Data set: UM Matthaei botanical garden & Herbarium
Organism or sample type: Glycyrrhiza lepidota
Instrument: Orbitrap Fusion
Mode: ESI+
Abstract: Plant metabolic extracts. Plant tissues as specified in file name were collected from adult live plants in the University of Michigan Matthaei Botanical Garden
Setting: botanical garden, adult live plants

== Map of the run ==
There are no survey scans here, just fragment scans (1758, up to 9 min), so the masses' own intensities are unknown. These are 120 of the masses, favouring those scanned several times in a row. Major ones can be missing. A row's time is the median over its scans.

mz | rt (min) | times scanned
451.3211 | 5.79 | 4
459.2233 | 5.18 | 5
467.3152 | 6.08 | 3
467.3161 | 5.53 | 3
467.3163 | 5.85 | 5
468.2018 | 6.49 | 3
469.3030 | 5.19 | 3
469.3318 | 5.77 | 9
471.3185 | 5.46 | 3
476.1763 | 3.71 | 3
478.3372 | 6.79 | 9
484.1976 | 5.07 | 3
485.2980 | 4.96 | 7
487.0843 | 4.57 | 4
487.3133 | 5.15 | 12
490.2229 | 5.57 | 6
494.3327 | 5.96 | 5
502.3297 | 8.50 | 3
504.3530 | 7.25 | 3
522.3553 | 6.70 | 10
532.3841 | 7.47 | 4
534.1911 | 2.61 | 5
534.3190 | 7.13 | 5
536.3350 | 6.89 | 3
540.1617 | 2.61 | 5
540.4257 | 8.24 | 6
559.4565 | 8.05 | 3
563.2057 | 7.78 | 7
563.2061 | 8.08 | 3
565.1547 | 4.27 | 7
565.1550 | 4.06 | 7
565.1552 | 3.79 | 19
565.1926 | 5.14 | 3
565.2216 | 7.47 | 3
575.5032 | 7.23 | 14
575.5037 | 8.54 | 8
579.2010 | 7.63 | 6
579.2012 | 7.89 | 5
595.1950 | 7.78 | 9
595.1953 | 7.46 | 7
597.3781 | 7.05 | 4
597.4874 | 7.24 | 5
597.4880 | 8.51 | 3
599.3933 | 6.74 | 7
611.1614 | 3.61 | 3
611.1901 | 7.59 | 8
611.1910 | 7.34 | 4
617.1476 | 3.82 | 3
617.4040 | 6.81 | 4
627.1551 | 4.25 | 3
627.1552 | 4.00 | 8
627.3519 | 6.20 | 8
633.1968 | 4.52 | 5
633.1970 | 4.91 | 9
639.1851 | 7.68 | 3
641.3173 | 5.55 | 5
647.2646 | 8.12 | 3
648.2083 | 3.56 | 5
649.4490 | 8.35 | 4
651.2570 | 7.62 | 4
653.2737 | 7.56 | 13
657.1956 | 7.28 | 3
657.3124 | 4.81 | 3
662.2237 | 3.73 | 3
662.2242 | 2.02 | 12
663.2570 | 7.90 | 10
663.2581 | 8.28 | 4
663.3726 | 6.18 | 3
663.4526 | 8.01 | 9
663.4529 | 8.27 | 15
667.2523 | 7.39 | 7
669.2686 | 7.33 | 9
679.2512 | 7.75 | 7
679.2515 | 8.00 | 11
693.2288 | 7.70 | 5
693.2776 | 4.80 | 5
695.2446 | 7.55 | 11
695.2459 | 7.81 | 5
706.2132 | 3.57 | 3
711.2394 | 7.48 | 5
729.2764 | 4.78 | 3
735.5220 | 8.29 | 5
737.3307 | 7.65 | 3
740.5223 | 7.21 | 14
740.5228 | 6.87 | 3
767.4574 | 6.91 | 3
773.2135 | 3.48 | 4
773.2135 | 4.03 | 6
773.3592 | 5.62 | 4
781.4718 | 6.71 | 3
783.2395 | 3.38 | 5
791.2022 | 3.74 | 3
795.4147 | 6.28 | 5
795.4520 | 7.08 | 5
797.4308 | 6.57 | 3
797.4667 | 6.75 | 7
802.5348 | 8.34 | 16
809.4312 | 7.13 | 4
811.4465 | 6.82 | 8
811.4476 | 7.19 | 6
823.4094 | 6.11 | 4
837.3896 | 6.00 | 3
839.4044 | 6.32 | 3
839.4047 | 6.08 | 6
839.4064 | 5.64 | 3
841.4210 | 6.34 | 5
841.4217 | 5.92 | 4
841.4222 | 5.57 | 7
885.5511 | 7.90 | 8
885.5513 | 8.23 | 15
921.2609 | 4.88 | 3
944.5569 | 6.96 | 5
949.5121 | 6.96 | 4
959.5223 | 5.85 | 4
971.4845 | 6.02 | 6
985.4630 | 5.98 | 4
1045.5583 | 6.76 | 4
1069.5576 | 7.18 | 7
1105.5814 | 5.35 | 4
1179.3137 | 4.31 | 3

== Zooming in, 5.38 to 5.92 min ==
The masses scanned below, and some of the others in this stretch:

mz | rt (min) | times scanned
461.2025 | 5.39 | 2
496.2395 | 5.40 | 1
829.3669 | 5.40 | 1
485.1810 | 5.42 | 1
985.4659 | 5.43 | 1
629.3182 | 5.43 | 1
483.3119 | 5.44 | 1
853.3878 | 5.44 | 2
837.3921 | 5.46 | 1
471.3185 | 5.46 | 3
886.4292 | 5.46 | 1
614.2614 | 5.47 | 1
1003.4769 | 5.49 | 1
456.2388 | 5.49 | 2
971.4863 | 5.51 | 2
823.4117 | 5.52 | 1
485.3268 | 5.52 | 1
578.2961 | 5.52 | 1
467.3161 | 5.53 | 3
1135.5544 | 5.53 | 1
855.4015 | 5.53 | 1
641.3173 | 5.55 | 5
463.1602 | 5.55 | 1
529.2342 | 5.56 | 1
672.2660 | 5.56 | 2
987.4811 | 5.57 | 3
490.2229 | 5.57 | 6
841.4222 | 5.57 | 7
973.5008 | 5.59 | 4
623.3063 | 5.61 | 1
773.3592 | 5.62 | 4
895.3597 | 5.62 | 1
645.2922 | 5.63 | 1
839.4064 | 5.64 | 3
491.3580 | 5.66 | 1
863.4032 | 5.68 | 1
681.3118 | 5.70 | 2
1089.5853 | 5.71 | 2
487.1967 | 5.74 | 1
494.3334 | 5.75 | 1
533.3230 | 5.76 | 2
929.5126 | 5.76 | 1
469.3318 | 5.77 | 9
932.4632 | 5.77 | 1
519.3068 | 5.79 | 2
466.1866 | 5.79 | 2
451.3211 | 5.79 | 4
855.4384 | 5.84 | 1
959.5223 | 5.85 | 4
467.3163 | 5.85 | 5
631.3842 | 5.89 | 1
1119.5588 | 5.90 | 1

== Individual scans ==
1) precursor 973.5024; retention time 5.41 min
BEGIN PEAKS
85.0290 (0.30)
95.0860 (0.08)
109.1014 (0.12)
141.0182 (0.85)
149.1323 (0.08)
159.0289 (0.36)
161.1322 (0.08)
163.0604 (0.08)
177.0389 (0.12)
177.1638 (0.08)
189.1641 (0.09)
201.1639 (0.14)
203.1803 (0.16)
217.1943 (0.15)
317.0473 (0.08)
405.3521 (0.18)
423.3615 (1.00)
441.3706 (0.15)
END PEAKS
Ion C48H77O20+, likely [M+H]+ of C48H76O20; structure open.
Peaks: m/z 85.0290 C4H5O2+; m/z 95.0860 C7H11+; m/z 109.1014 C8H13+; m/z 141.0182 C6H5O4+; m/z 149.1323 C11H17+; m/z 159.0289 C6H7O5+; m/z 161.1322 C12H17+; m/z 163.0604 C6H11O5+; m/z 177.0389 C6H9O6+; m/z 177.1638 C13H21+; m/z 189.1641 C14H21+; m/z 201.1639 C15H21+; m/z 203.1803 C15H23+; m/z 217.1943 C16H25+; m/z 405.3521 C30H45+; m/z 423.3615 C30H47O+; m/z 441.3706 C30H49O2+

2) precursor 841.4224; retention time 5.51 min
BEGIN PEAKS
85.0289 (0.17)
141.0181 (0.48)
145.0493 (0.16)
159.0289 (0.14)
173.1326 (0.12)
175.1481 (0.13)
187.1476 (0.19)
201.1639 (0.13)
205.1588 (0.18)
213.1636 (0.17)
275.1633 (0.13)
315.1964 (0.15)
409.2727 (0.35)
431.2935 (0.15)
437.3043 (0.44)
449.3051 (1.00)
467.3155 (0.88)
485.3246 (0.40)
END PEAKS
Ion C42H65O17+, likely [M+H]+ of C42H64O17; structure open.
Peaks: m/z 85.0289 C4H5O2+; m/z 141.0181 C6H5O4+; m/z 145.0493 C6H9O4+; m/z 159.0289 C6H7O5+; m/z 173.1326 C13H17+; m/z 175.1481 C13H19+; m/z 187.1476 C14H19+; m/z 201.1639 C15H21+; m/z 205.1588 C14H21O+; m/z 213.1636 C16H21+; m/z 275.1633 C17H23O3+; m/z 315.1964 C20H27O3+; m/z 409.2727 C27H37O3+; m/z 431.2935 C30H39O2+; m/z 437.3043 C29H41O3+; m/z 449.3051 C30H41O3+; m/z 467.3155 C30H43O4+; m/z 485.3246 C30H45O5+
Chance of each structure for C42H64O17 [M+H]+: CC1(C(=O)O)CC(=O)C2(C)CCC3(C)C(=CC(O)C4C5(C)CCC(OC6OC(C(=O)O)C(O)C(O)C6OC6OC(CO)C(O)C(O)C6O)C(C)(CO)C5CCC43C)C2C1: 0.10; not listed: 0.90

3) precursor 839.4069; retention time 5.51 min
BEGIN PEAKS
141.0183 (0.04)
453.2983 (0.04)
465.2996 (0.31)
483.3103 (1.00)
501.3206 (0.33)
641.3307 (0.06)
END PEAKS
The ion is C42H63O17+.
Peaks: m/z 141.0183 C6H5O4+; m/z 453.2983 C29H41O4+; m/z 465.2996 C30H41O4+; m/z 483.3103 C30H43O5+; m/z 501.3206 C30H45O6+; m/z 641.3307 C36H49O10+

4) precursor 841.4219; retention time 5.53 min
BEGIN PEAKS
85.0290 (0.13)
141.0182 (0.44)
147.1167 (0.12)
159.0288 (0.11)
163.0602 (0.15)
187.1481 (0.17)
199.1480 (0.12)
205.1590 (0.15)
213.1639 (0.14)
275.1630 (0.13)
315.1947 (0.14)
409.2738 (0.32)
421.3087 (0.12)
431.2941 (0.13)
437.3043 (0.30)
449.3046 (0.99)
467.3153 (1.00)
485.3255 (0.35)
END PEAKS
Ion C42H65O17+, likely [M+H]+ of C42H64O17; structure open.
Peaks: m/z 85.0290 C4H5O2+; m/z 141.0182 C6H5O4+; m/z 147.1167 C11H15+; m/z 159.0288 C6H7O5+; m/z 163.0602 C6H11O5+; m/z 187.1481 C14H19+; m/z 199.1480 C15H19+; m/z 205.1590 C14H21O+; m/z 213.1639 C16H21+; m/z 275.1630 C17H23O3+; m/z 315.1947 C20H27O3+; m/z 409.2738 C27H37O3+; m/z 421.3087 C29H41O2+; m/z 431.2941 C30H39O2+; m/z 437.3043 C29H41O3+; m/z 449.3046 C30H41O3+; m/z 467.3153 C30H43O4+; m/z 485.3255 C30H45O5+
Chance of each structure for C42H64O17 [M+H]+: CC1(C(=O)O)CC(=O)C2(C)CCC3(C)C(=CC(O)C4C5(C)CCC(OC6OC(C(=O)O)C(O)C(O)C6OC6OC(CO)C(O)C(O)C6O)C(C)(CO)C5CCC43C)C2C1: 0.10; not listed: 0.90

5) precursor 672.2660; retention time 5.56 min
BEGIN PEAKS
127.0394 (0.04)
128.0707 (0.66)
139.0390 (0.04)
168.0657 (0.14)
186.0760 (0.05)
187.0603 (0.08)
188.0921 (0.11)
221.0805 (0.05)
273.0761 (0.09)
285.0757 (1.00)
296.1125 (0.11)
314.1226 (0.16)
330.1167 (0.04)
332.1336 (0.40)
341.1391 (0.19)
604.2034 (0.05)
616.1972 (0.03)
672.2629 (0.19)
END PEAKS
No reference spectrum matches. Formula candidates: C34H42NO13+, score 0.14.

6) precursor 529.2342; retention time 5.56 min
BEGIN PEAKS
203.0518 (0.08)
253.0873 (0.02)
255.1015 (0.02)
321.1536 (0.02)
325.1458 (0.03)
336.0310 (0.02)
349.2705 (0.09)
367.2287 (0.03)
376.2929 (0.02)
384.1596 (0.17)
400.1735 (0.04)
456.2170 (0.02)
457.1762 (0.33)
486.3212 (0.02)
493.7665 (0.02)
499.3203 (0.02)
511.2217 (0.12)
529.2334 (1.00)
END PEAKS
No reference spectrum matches. Formula candidates: C26H38N2NaO6S+, score 0.30. Precursor loses H2O to 511.2217.

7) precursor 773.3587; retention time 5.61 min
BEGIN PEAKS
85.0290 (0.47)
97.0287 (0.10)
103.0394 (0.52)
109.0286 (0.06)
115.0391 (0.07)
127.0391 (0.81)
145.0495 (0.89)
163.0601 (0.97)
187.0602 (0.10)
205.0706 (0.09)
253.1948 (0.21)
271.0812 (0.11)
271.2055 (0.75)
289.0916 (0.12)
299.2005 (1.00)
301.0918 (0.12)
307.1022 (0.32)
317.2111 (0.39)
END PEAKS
Ion C37H57O17+, likely [M+H]+ of C37H56O17; structure open.
Peaks: m/z 85.0290 C4H5O2+; m/z 97.0287 C5H5O2+; m/z 103.0394 C4H7O3+; m/z 109.0286 C6H5O2+; m/z 115.0391 C5H7O3+; m/z 127.0391 C6H7O3+; m/z 145.0495 C6H9O4+; m/z 163.0601 C6H11O5+; m/z 187.0602 C8H11O5+; m/z 205.0706 C8H13O6+; m/z 253.1948 C19H25+; m/z 271.0812 C12H15O7+; m/z 271.2055 C19H27O+; m/z 289.0916 C12H17O8+; m/z 299.2005 C20H27O2+; m/z 301.0918 C13H17O8+; m/z 307.1022 C12H19O9+; m/z 317.2111 C20H29O3+

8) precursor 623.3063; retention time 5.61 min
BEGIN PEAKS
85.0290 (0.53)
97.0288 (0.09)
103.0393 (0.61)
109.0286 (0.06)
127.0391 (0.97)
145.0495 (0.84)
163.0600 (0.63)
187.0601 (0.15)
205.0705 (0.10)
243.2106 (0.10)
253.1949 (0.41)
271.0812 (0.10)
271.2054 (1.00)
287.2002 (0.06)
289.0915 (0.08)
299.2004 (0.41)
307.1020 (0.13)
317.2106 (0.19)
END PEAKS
The ion is C32H47O12+.
Peaks: m/z 85.0290 C4H5O2+; m/z 97.0288 C5H5O2+; m/z 103.0393 C4H7O3+; m/z 109.0286 C6H5O2+; m/z 127.0391 C6H7O3+; m/z 145.0495 C6H9O4+; m/z 163.0600 C6H11O5+; m/z 187.0601 C8H11O5+; m/z 205.0705 C8H13O6+; m/z 243.2106 C18H27+; m/z 253.1949 C19H25+; m/z 271.0812 C12H15O7+; m/z 271.2054 C19H27O+; m/z 287.2002 C19H27O2+; m/z 289.0915 C12H17O8+; m/z 299.2004 C20H27O2+; m/z 307.1020 C12H19O9+; m/z 317.2106 C20H29O3+

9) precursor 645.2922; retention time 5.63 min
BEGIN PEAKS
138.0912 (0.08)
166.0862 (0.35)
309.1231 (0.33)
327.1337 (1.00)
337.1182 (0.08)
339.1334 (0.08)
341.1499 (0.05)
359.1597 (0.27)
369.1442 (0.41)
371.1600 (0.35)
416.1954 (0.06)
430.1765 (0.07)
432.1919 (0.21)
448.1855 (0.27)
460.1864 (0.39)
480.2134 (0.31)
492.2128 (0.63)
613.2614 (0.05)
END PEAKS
Tentatively C=CC1=C(C)C(CC2=NC(=C3c4[nH]c(Cc5[nH]c(C=O)c(C)c5CCO)c(C)c4C(=O)C3C(=O)OC)C(CCC(=O)O)C2C)NC1=O or a related isomer (C35H40N4O8, [M+H]+).
Peaks: m/z 138.0912 C8H12NO+; m/z 166.0862 C9H12NO2+; m/z 309.1231 C18H17N2O3+; m/z 327.1337 C18H19N2O4+; m/z 337.1182 C19H17N2O4+; m/z 339.1334 C19H19N2O4+; m/z 341.1499 C19H21N2O4+; m/z 359.1597 C19H23N2O5+; m/z 369.1442 C20H21N2O5+; m/z 371.1600 C20H23N2O5+; m/z 416.1954 C25H26N3O3+; m/z 430.1765 C25H24N3O4+; m/z 432.1919 C25H26N3O4+; m/z 448.1855 C25H26N3O5+; m/z 460.1864 C26H26N3O5+; m/z 480.2134 C26H30N3O6+; m/z 492.2128 C27H30N3O6+
Chance of each structure for C35H40N4O8 [M+H]+: C=CC1=C(C)C(CC2=NC(=C3c4[nH]c(Cc5[nH]c(C=O)c(C)c5CCO)c(C)c4C(=O)C3C(=O)OC)C(CCC(=O)O)C2C)NC1=O: 0.30; not listed: 0.70

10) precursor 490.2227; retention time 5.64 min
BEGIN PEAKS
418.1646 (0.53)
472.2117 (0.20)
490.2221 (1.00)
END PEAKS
Level 4: C29H32NO6+.
Peaks: m/z 418.1646 C25H24NO5+ (C4H8O lost); m/z 472.2117 C29H30NO5+ (H2O lost); m/z 490.2221 precursor

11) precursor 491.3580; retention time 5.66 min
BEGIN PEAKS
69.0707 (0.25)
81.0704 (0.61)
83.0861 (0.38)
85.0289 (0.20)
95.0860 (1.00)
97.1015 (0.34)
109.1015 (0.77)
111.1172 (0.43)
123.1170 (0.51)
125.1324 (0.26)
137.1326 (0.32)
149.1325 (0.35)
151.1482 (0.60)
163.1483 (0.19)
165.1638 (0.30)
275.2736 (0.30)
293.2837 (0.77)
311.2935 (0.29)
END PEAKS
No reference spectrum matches. Formula candidates: C26H51O8+, score 0.57. If right, neutral C26H50O8, [M+H]+. Under C26H51O8+: fragments: 311.2935 C20H39O2+, 293.2837 C20H37O+, 165.1638 C12H21+, 163.1483 C12H19+, 151.1482 C11H19+, 149.1325 C11H17+, 137.1326 C10H17+, 125.1324 C9H17+, 123.1170 C9H15+, 111.1172 C8H15+, 109.1015 C8H13+, 97.1015 C7H13+, 95.0860 C7H11+, 85.0289 C4H5O2+, 83.0861 C6H11+, 81.0704 C6H9+, 69.0707 C5H9+. Precursor loses C6H12O6 to 311.2935.

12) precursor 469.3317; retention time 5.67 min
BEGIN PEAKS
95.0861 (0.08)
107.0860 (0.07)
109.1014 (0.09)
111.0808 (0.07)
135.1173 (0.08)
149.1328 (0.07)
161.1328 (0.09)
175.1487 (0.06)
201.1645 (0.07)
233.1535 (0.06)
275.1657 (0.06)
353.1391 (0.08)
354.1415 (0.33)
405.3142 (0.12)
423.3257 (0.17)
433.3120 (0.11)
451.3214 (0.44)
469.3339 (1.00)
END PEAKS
The ion is C30H45O4+. Likely class: Prenol lipids.
Peaks: m/z 95.0861 C7H11+; m/z 107.0860 C8H11+; m/z 109.1014 C8H13+; m/z 111.0808 C7H11O+; m/z 135.1173 C10H15+; m/z 149.1328 C11H17+; m/z 161.1328 C12H17+; m/z 175.1487 C13H19+; m/z 201.1645 C15H21+; m/z 233.1535 C15H21O2+; m/z 275.1657 C17H23O3+; m/z 405.3142 C29H41O+ (CH2O2 + H2O lost); m/z 423.3257 C29H43O2+ (CH2O2 lost); m/z 433.3120 C30H41O2+ (2 H2O lost); m/z 451.3214 C30H43O3+ (H2O lost); m/z 469.3339 precursor

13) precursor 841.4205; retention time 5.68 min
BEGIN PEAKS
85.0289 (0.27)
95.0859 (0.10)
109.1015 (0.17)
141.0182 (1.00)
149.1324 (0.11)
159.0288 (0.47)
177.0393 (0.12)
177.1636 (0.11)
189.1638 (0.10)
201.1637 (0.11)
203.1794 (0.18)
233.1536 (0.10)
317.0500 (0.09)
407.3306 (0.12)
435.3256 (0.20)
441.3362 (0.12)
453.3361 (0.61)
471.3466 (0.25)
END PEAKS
Tentatively CC12CCC3(C)C(=CCC4C5(C)CCC(OC6OC(C(=O)O)C(O)C(O)C6OC6OC(C(=O)O)C(O)C(O)C6O)C(C)(CO)C5CCC43C)C1CC(C)(C(=O)O)C(O)C2 or a related isomer (C42H64O17, [M+H]+).
Peaks: m/z 85.0289 C4H5O2+; m/z 95.0859 C7H11+; m/z 109.1015 C8H13+; m/z 141.0182 C6H5O4+; m/z 149.1324 C11H17+; m/z 159.0288 C6H7O5+; m/z 177.0393 C6H9O6+; m/z 177.1636 C13H21+; m/z 189.1638 C14H21+; m/z 201.1637 C15H21+; m/z 203.1794 C15H23+; m/z 233.1536 C15H21O2+; m/z 317.0500 C12H13O10+; m/z 407.3306 C29H43O+; m/z 435.3256 C30H43O2+; m/z 441.3362 C29H45O3+; m/z 453.3361 C30H45O3+; m/z 471.3466 C30H47O4+

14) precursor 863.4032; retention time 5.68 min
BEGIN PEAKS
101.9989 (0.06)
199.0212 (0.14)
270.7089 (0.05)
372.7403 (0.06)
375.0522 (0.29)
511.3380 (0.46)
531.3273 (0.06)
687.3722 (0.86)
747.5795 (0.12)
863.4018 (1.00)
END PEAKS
Ion C42H64NaO17+, likely [M+Na]+ of C42H64O17; structure open.
Peaks: m/z 199.0212 C6H8NaO6+; m/z 511.3380 C30H48NaO5+; m/z 531.3273 C29H48NaO7+; m/z 687.3722 C36H56NaO11+; m/z 863.4018 precursor

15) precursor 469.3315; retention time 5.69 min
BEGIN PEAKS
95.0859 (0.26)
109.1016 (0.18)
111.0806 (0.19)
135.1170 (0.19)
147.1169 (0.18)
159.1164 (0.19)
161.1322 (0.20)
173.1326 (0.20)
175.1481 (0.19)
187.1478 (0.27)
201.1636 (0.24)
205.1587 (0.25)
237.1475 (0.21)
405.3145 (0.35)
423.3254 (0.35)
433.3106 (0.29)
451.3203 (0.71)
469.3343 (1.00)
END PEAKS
The ion is C30H45O4+. Likely class: Prenol lipids.
Peaks: m/z 95.0859 C7H11+; m/z 109.1016 C8H13+; m/z 111.0806 C7H11O+; m/z 135.1170 C10H15+; m/z 147.1169 C11H15+; m/z 159.1164 C12H15+; m/z 161.1322 C12H17+; m/z 173.1326 C13H17+; m/z 175.1481 C13H19+; m/z 187.1478 C14H19+; m/z 201.1636 C15H21+; m/z 205.1587 C14H21O+; m/z 237.1475 C14H21O3+; m/z 405.3145 C29H41O+ (CH2O2 + H2O lost); m/z 423.3254 C29H43O2+ (CH2O2 lost); m/z 433.3106 C30H41O2+ (2 H2O lost); m/z 451.3203 C30H43O3+ (H2O lost); m/z 469.3343 precursor

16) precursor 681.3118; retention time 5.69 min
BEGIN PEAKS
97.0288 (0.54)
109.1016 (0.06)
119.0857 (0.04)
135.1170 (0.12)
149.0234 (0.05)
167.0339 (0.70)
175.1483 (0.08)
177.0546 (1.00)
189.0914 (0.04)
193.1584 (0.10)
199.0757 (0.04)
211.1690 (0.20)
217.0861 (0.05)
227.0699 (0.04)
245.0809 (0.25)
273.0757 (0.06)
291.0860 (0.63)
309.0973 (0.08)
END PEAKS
Tentative composition C34H49O14+.
Peaks: m/z 97.0288 C5H5O2+; m/z 109.1016 C8H13+; m/z 135.1170 C10H15+; m/z 149.0234 C8H5O3+; m/z 167.0339 C8H7O4+; m/z 175.1483 C13H19+; m/z 177.0546 C10H9O3+; m/z 189.0914 C12H13O2+; m/z 193.1584 C13H21O+; m/z 211.1690 C13H23O2+; m/z 217.0861 C13H13O3+; m/z 245.0809 C14H13O4+; m/z 273.0757 C15H13O5+; m/z 291.0860 C15H15O6+; m/z 309.0973 C15H17O7+

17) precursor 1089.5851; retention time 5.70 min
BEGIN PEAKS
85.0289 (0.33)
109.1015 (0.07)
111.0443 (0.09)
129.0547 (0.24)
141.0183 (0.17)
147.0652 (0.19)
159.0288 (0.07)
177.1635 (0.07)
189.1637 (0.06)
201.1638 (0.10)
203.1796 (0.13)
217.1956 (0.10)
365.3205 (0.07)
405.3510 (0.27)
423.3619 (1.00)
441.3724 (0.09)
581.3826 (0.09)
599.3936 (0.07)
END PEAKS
Tentatively CC1OC(OC2C(OC3C(OC4CCC5(C)C(CCC6(C)C5CC=C5C7CC(C)(C)CC(OC8OC(C)C(O)C(O)C8O)C7(C)CCC56C)C4(C)CO)OC(C(=O)O)C(O)C3O)OC(CO)C(O)C2O)C(O)C(O)C1O or a related isomer (C54H88O22, [M+H]+).
Peaks: m/z 85.0289 C4H5O2+; m/z 109.1015 C8H13+; m/z 111.0443 C6H7O2+; m/z 129.0547 C6H9O3+; m/z 141.0183 C6H5O4+; m/z 147.0652 C6H11O4+; m/z 159.0288 C6H7O5+; m/z 177.1635 C13H21+; m/z 189.1637 C14H21+; m/z 201.1638 C15H21+; m/z 203.1796 C15H23+; m/z 217.1956 C16H25+; m/z 365.3205 C27H41+; m/z 405.3510 C30H45+; m/z 423.3619 C30H47O+; m/z 441.3724 C30H49O2+; m/z 599.3936 C36H55O7+

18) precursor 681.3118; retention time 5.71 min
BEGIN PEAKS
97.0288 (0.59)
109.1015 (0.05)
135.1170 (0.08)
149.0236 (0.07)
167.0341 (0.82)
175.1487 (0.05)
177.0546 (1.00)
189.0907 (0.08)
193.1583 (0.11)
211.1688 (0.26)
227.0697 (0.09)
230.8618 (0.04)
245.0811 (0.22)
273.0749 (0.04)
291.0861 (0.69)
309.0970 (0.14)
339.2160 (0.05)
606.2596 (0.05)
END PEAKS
Ion C34H49O14+, likely [M+H]+ of C34H48O14; structure open.
Peaks: m/z 97.0288 C5H5O2+; m/z 109.1015 C8H13+; m/z 135.1170 C10H15+; m/z 149.0236 C8H5O3+; m/z 167.0341 C8H7O4+; m/z 175.1487 C13H19+; m/z 177.0546 C10H9O3+; m/z 189.0907 C12H13O2+; m/z 193.1583 C13H21O+; m/z 211.1688 C13H23O2+; m/z 227.0697 C14H11O3+; m/z 245.0811 C14H13O4+; m/z 273.0749 C15H13O5+; m/z 291.0861 C15H15O6+; m/z 309.0970 C15H17O7+; m/z 339.2160 C19H31O5+

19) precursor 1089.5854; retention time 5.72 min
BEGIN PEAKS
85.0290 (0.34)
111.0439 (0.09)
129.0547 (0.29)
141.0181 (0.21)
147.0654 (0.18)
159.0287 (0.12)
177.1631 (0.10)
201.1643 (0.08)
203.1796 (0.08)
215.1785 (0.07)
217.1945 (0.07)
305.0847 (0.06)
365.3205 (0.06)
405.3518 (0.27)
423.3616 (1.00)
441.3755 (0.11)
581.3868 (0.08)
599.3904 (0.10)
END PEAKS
Tentatively CC1OC(OC2C(OC3C(OC4CCC5(C)C(CCC6(C)C5CC=C5C7CC(C)(C)CC(OC8OC(C)C(O)C(O)C8O)C7(C)CCC56C)C4(C)CO)OC(C(=O)O)C(O)C3O)OC(CO)C(O)C2O)C(O)C(O)C1O or a related isomer (C54H88O22, [M+H]+).
Peaks: m/z 85.0290 C4H5O2+; m/z 111.0439 C6H7O2+; m/z 129.0547 C6H9O3+; m/z 141.0181 C6H5O4+; m/z 147.0654 C6H11O4+; m/z 159.0287 C6H7O5+; m/z 177.1631 C13H21+; m/z 201.1643 C15H21+; m/z 203.1796 C15H23+; m/z 215.1785 C16H23+; m/z 217.1945 C16H25+; m/z 365.3205 C27H41+; m/z 405.3518 C30H45+; m/z 423.3616 C30H47O+; m/z 441.3755 C30H49O2+

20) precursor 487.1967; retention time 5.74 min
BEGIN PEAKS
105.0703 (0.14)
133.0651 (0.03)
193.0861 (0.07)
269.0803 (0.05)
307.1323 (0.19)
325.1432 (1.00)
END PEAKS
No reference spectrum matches. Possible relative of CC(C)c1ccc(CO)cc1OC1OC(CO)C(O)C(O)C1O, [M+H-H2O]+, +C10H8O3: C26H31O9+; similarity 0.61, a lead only. Formula candidates: C26H31O9+, score 0.52. Under C26H31O9+: fragment formulas: 325.1432 C20H21O4+, 307.1323 C20H19O3+, 269.0803 C16H13O4+, 193.0861 C11H13O3+, 105.0703 C8H9+. Precursor loses C6H10O5 to 325.1432, C6H12O6 to 307.1323.

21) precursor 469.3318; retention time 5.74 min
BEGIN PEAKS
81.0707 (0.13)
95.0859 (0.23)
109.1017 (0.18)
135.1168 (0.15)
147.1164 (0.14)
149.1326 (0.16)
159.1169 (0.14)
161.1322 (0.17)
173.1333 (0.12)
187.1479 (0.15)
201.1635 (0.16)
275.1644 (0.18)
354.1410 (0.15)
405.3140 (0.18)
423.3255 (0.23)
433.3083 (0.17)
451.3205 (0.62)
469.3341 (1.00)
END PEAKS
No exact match. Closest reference: Maslinic acid, CC1(C)CCC2(C(=O)O)CCC3(C)C(=CCC4C5(C)CC(O)C(O)C(C)(C)C5CCC43C)C2C1 ([M+H-H2O]+ 455.3520), shifted by +13.9793 (+O -H2). That gives C30H45O4+. The formula is firmer than the structure.
Peaks: m/z 81.0707 C6H9+; m/z 95.0859 C7H11+; m/z 109.1017 C8H13+; m/z 135.1168 C10H15+; m/z 147.1164 C11H15+; m/z 149.1326 C11H17+; m/z 159.1169 C12H15+; m/z 161.1322 C12H17+; m/z 173.1333 C13H17+; m/z 187.1479 C14H19+; m/z 201.1635 C15H21+; m/z 275.1644 C17H23O3+; m/z 405.3140 C29H41O+ (CH2O2 + H2O lost); m/z 423.3255 C29H43O2+ (CH2O2 lost); m/z 451.3205 C30H43O3+ (H2O lost); m/z 469.3341 precursor

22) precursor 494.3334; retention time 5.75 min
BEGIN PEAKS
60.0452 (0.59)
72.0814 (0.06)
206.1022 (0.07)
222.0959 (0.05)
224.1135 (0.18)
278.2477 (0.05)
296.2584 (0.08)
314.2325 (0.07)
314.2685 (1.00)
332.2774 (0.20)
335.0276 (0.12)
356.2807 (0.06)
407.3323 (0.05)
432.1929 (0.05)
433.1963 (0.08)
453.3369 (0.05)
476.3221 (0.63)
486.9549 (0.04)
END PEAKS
Ion C24H48NO9+, likely [M+H]+ of C24H47NO9; structure open.
Peaks: m/z 60.0452 C2H6NO+; m/z 72.0814 C4H10N+; m/z 206.1022 C8H16NO5+; m/z 222.0959 C8H16NO6+; m/z 224.1135 C8H18NO6+; m/z 296.2584 C18H34NO2+; m/z 314.2325 C17H32NO4+; m/z 314.2685 C18H36NO3+; m/z 332.2774 C18H38NO4+; m/z 356.2807 C20H38NO4+; m/z 476.3221 C24H46NO8+ (H2O lost)

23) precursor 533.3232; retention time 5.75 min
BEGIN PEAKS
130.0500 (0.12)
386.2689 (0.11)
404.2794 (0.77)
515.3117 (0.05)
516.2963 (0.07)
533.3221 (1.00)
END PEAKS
Tentative composition C29H45N2O7+.
Peaks: m/z 130.0500 C5H8NO3+; m/z 386.2689 C24H36NO3+; m/z 404.2794 C24H38NO4+; m/z 515.3117 C29H43N2O6+ (H2O lost); m/z 516.2963 C29H42NO7+ (NH3 lost); m/z 533.3221 precursor

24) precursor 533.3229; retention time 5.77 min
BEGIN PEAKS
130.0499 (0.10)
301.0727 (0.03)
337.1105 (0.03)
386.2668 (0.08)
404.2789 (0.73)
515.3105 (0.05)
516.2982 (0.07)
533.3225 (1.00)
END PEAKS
Tentative composition C29H45N2O7+.
Peaks: m/z 130.0499 C5H8NO3+; m/z 404.2789 C24H38NO4+; m/z 515.3105 C29H43N2O6+ (H2O lost); m/z 516.2982 C29H42NO7+ (NH3 lost); m/z 533.3225 precursor

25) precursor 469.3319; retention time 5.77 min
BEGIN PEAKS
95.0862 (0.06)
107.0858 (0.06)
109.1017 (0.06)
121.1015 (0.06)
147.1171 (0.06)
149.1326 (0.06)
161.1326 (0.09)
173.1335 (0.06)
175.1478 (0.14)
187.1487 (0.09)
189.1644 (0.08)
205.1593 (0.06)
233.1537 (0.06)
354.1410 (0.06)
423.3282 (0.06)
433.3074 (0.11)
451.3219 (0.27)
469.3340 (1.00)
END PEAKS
The ion is C30H45O4+.
Peaks: m/z 95.0862 C7H11+; m/z 107.0858 C8H11+; m/z 109.1017 C8H13+; m/z 121.1015 C9H13+; m/z 147.1171 C11H15+; m/z 149.1326 C11H17+; m/z 161.1326 C12H17+; m/z 173.1335 C13H17+; m/z 175.1478 C13H19+; m/z 187.1487 C14H19+; m/z 189.1644 C14H21+; m/z 205.1593 C14H21O+; m/z 233.1537 C15H21O2+; m/z 423.3282 C29H43O2+ (CH2O2 lost); m/z 433.3074 C30H41O2+ (2 H2O lost); m/z 451.3219 C30H43O3+ (H2O lost); m/z 469.3340 precursor

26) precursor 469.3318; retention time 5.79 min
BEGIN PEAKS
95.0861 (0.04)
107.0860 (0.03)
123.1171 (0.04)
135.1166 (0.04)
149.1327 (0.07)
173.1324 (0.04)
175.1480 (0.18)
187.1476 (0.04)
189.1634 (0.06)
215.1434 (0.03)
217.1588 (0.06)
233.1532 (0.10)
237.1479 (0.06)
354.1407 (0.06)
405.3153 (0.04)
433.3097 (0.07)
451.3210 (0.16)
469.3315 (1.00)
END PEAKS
The ion is C30H45O4+.
Peaks: m/z 95.0861 C7H11+; m/z 107.0860 C8H11+; m/z 123.1171 C9H15+; m/z 135.1166 C10H15+; m/z 149.1327 C11H17+; m/z 173.1324 C13H17+; m/z 175.1480 C13H19+; m/z 187.1476 C14H19+; m/z 189.1634 C14H21+; m/z 215.1434 C15H19O+; m/z 217.1588 C15H21O+; m/z 233.1532 C15H21O2+; m/z 237.1479 C14H21O3+; m/z 405.3153 C29H41O+ (CH2O2 + H2O lost); m/z 433.3097 C30H41O2+ (2 H2O lost); m/z 451.3210 C30H43O3+ (H2O lost); m/z 469.3315 precursor

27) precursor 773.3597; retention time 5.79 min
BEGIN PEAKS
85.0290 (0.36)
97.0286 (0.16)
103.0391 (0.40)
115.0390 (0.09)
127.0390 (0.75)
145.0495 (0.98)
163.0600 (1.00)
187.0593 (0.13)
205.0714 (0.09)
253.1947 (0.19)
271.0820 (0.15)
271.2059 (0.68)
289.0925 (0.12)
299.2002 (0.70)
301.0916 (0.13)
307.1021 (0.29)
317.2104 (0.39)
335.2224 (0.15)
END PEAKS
Ion C37H57O17+, likely [M+H]+ of C37H56O17; structure open.
Peaks: m/z 85.0290 C4H5O2+; m/z 97.0286 C5H5O2+; m/z 103.0391 C4H7O3+; m/z 115.0390 C5H7O3+; m/z 127.0390 C6H7O3+; m/z 145.0495 C6H9O4+; m/z 163.0600 C6H11O5+; m/z 187.0593 C8H11O5+; m/z 205.0714 C8H13O6+; m/z 253.1947 C19H25+; m/z 271.0820 C12H15O7+; m/z 271.2059 C19H27O+; m/z 289.0925 C12H17O8+; m/z 299.2002 C20H27O2+; m/z 301.0916 C13H17O8+; m/z 307.1021 C12H19O9+; m/z 317.2104 C20H29O3+; m/z 335.2224 C20H31O4+

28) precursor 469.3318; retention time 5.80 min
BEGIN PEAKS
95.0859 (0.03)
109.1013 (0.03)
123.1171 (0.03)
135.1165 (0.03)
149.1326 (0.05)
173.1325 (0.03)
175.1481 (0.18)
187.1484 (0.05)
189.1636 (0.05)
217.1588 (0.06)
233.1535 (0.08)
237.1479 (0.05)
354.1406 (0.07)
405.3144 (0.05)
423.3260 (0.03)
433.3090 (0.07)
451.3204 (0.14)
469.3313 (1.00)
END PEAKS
The ion is C30H45O4+.
Peaks: m/z 95.0859 C7H11+; m/z 109.1013 C8H13+; m/z 123.1171 C9H15+; m/z 135.1165 C10H15+; m/z 149.1326 C11H17+; m/z 173.1325 C13H17+; m/z 175.1481 C13H19+; m/z 187.1484 C14H19+; m/z 189.1636 C14H21+; m/z 217.1588 C15H21O+; m/z 233.1535 C15H21O2+; m/z 237.1479 C14H21O3+; m/z 405.3144 C29H41O+ (CH2O2 + H2O lost); m/z 423.3260 C29H43O2+ (CH2O2 lost); m/z 433.3090 C30H41O2+ (2 H2O lost); m/z 451.3204 C30H43O3+ (H2O lost); m/z 469.3313 precursor

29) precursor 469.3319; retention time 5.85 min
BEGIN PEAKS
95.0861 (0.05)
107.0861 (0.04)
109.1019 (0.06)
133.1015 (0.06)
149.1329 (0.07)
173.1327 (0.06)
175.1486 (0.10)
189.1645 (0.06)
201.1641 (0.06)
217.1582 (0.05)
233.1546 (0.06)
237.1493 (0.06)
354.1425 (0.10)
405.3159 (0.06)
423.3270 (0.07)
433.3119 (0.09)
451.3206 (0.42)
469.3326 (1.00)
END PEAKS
The ion is C30H45O4+.
Peaks: m/z 95.0861 C7H11+; m/z 107.0861 C8H11+; m/z 109.1019 C8H13+; m/z 133.1015 C10H13+; m/z 149.1329 C11H17+; m/z 173.1327 C13H17+; m/z 175.1486 C13H19+; m/z 189.1645 C14H21+; m/z 201.1641 C15H21+; m/z 217.1582 C15H21O+; m/z 233.1546 C15H21O2+; m/z 237.1493 C14H21O3+; m/z 405.3159 C29H41O+ (CH2O2 + H2O lost); m/z 423.3270 C29H43O2+ (CH2O2 lost); m/z 433.3119 C30H41O2+ (2 H2O lost); m/z 451.3206 C30H43O3+ (H2O lost); m/z 469.3326 precursor

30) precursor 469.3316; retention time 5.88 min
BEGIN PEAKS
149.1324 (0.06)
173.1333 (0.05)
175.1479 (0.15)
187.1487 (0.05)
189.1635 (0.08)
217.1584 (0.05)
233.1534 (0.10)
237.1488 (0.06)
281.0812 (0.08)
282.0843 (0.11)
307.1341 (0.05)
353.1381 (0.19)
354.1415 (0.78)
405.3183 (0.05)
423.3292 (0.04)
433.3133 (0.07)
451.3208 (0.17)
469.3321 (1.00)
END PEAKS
The ion is C30H45O4+.

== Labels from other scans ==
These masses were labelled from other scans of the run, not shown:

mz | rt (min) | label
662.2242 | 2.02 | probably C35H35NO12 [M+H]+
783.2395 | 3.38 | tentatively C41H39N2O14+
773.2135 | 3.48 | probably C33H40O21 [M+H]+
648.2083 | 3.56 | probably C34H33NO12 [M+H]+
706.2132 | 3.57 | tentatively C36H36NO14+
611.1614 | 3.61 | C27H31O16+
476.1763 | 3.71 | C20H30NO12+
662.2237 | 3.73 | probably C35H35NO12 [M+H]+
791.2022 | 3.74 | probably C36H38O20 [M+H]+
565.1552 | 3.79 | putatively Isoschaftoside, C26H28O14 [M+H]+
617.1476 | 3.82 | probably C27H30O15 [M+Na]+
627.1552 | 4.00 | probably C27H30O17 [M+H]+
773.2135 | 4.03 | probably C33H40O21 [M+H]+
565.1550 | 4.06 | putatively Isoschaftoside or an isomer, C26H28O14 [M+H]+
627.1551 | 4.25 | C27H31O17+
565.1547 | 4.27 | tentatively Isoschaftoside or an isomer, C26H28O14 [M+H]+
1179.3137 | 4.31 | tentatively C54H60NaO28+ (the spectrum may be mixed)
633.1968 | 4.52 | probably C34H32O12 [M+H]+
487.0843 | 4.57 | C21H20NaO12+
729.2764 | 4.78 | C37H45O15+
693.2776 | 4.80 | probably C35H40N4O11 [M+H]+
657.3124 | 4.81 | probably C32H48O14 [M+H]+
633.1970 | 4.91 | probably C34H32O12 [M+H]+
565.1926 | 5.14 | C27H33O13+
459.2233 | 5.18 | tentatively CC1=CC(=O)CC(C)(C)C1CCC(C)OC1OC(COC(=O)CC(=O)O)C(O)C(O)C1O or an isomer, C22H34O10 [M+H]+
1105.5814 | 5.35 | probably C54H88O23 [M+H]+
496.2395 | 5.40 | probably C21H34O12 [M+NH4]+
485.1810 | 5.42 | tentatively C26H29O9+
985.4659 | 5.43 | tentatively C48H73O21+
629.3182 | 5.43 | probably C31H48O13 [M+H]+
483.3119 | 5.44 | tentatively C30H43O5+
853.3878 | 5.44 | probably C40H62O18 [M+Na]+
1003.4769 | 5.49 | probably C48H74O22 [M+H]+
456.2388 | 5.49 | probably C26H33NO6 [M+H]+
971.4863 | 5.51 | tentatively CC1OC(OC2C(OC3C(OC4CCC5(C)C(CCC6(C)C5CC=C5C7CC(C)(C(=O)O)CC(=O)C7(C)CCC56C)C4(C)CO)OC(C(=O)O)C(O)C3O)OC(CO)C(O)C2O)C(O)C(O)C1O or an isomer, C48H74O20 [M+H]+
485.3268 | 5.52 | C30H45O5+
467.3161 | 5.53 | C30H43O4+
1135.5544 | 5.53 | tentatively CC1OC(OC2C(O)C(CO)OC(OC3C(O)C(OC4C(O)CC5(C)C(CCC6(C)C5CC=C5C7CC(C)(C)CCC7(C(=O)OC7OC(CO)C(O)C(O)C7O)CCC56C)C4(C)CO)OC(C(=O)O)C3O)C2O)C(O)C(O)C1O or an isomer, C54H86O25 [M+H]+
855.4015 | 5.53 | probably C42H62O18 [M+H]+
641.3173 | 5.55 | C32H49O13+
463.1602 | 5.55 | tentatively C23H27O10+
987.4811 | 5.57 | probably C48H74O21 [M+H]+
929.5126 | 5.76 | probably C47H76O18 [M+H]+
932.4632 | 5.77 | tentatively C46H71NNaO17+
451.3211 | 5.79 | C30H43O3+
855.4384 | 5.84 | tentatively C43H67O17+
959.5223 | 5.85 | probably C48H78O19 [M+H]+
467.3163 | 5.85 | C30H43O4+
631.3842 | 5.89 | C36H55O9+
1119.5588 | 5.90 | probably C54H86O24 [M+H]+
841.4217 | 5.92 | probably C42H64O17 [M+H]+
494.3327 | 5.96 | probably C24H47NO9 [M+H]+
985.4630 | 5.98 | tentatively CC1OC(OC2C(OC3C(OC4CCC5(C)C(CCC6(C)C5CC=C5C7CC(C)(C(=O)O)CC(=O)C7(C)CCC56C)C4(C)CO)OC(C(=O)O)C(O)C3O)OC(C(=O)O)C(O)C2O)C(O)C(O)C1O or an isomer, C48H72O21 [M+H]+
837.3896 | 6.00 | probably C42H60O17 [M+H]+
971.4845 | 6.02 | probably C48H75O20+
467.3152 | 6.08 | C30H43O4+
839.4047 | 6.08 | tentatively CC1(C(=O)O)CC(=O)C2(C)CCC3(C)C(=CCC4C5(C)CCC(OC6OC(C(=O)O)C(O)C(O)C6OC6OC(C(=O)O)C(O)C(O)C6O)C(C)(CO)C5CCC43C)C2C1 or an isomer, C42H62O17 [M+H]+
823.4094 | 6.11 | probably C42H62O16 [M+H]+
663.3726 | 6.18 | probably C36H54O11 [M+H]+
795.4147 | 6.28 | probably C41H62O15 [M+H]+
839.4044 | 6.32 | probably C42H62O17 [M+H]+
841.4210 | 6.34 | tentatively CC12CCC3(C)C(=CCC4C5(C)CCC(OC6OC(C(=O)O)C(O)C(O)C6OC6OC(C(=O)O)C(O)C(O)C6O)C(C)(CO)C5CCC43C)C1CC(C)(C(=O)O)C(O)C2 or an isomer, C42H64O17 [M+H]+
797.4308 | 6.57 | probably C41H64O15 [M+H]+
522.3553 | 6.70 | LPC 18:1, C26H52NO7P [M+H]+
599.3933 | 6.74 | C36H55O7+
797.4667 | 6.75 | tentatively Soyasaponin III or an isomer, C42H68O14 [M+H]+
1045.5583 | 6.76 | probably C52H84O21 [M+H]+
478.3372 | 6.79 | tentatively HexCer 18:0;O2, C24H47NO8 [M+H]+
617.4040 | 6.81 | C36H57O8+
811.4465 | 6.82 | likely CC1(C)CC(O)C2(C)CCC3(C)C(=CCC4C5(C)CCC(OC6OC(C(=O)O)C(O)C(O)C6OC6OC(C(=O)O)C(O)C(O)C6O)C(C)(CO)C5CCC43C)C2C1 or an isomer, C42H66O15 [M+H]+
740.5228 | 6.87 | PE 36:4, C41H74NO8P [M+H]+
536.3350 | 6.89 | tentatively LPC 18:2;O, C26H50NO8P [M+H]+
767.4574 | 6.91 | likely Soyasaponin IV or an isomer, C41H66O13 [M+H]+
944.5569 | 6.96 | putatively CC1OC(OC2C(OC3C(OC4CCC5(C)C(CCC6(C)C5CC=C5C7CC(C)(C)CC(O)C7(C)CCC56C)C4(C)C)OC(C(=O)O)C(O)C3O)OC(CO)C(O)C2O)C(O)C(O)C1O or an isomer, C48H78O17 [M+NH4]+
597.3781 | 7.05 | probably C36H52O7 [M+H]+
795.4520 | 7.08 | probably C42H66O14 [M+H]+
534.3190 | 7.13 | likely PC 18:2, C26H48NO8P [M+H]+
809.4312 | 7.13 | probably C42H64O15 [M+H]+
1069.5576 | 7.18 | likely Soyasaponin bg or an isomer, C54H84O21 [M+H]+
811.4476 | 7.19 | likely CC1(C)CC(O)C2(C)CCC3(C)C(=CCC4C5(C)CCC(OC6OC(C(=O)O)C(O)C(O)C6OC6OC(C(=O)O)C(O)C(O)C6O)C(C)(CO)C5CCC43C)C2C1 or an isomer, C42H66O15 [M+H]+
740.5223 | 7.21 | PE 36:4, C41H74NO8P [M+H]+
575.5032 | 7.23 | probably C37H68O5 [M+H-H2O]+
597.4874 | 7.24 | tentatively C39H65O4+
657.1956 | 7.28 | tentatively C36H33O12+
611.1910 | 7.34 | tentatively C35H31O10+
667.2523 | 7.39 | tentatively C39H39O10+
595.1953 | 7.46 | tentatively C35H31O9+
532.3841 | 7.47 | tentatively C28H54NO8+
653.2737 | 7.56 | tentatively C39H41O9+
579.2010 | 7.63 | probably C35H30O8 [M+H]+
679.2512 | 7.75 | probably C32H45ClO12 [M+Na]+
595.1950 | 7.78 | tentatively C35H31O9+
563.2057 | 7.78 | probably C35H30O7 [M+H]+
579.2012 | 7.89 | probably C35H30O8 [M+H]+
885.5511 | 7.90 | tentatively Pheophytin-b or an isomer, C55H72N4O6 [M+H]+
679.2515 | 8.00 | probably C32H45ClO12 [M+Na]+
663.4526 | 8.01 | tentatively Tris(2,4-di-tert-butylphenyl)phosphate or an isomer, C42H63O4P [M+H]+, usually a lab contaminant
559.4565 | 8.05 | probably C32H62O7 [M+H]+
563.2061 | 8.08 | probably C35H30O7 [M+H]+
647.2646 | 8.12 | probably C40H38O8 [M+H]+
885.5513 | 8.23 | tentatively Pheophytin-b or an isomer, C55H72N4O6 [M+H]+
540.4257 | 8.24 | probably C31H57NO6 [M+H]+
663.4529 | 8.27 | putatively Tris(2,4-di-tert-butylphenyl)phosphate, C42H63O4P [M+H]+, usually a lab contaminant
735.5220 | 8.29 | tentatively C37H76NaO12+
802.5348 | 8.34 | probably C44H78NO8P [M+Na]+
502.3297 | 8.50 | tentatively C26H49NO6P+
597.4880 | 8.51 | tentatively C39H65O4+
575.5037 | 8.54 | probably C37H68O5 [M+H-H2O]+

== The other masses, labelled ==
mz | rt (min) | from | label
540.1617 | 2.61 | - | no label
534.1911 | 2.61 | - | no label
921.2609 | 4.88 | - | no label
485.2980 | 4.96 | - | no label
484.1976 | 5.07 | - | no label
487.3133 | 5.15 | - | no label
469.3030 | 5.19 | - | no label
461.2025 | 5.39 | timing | probably [M+H-H2O]+ of the molecule that gives 496.2395 (C21H34O12)
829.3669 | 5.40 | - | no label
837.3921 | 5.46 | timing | probably [M+H-H2O]+ of the molecule that gives 855.4015 (C42H62O18)
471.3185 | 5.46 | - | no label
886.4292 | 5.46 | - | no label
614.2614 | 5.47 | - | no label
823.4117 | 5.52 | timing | probably [M+H-H2O]+ of the molecule that gives 841.4222 (C42H64O17)
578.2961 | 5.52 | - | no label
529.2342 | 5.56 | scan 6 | no label
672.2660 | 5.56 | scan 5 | no label
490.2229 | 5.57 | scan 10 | C29H32NO6+
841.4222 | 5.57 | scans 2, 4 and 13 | tentatively CC12CCC3(C)C(=CCC4C5(C)CCC(OC6OC(C(=O)O)C(O)C(O)C6OC6OC(C(=O)O)C(O)C(O)C6O)C(C)(CO)C5CCC43C)C1CC(C)(C(=O)O)C(O)C2 or an isomer, C42H64O17 [M+H]+
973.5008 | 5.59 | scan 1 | probably C48H76O20 [M+H]+
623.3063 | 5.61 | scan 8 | C32H47O12+
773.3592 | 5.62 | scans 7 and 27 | probably C37H56O17 [M+H]+
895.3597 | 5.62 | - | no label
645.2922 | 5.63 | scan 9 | tentatively C=CC1=C(C)C(CC2=NC(=C3c4[nH]c(Cc5[nH]c(C=O)c(C)c5CCO)c(C)c4C(=O)C3C(=O)OC)C(CCC(=O)O)C2C)NC1=O or an isomer, C35H40N4O8 [M+H]+
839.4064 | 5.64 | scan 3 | C42H63O17+
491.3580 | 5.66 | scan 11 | no label
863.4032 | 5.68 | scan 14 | probably C42H64O17 [M+Na]+
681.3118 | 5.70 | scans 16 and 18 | probably C34H48O14 [M+H]+
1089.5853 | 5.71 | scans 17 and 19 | tentatively CC1OC(OC2C(OC3C(OC4CCC5(C)C(CCC6(C)C5CC=C5C7CC(C)(C)CC(OC8OC(C)C(O)C(O)C8O)C7(C)CCC56C)C4(C)CO)OC(C(=O)O)C(O)C3O)OC(CO)C(O)C2O)C(O)C(O)C1O or an isomer, C54H88O22 [M+H]+
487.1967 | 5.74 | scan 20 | no label
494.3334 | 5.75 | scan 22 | probably C24H47NO9 [M+H]+
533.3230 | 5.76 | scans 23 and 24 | tentatively C29H45N2O7+
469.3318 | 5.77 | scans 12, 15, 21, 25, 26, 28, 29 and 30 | C30H45O4+
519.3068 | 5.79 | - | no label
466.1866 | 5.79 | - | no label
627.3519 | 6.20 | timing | probably [M+H-2H2O]+ of the molecule that gives 663.3726 (C36H54O11)
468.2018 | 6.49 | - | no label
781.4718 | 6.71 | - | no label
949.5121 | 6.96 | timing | probably [M+Na]+ of the molecule that gives 944.5569 (C48H78O17)
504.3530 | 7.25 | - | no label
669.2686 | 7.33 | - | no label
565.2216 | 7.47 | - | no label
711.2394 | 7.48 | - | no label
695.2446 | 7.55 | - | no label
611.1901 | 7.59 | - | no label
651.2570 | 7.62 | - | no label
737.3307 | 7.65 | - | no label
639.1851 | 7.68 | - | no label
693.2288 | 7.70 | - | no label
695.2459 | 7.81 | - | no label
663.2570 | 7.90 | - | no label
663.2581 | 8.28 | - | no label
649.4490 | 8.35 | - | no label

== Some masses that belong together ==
- At 5.40 min, 2 masses probably come from one molecule, C21H34O12: 496.2395 [M+NH4]+ and 461.2025 [M+H-H2O]+.
- At 5.53 min, 2 masses probably come from one molecule, C42H62O18: 855.4015 [M+H]+ and 837.3921 [M+H-H2O]+.
- At 5.57 min, 2 masses probably come from one molecule, tentatively CC12CCC3(C)C(=CCC4C5(C)CCC(OC6OC(C(=O)O)C(O)C(O)C6OC6OC(C(=O)O)C(O)C(O)C6O)C(C)(CO)C5CCC43C)C1CC(C)(C(=O)O)C(O)C2 or an isomer (C42H64O17): 841.4222 [M+H]+ and 823.4117 [M+H-H2O]+.
- At 6.18 min, 2 masses probably come from one molecule, C36H54O11: 663.3726 [M+H]+ and 627.3519 [M+H-2H2O]+.
- At 6.96 min, 2 masses probably come from one molecule, putatively CC1OC(OC2C(OC3C(OC4CCC5(C)C(CCC6(C)C5CC=C5C7CC(C)(C)CC(O)C7(C)CCC56C)C4(C)C)OC(C(=O)O)C(O)C3O)OC(CO)C(O)C2O)C(O)C(O)C1O or an isomer (C48H78O17): 944.5569 [M+NH4]+ and 949.5121 [M+Na]+.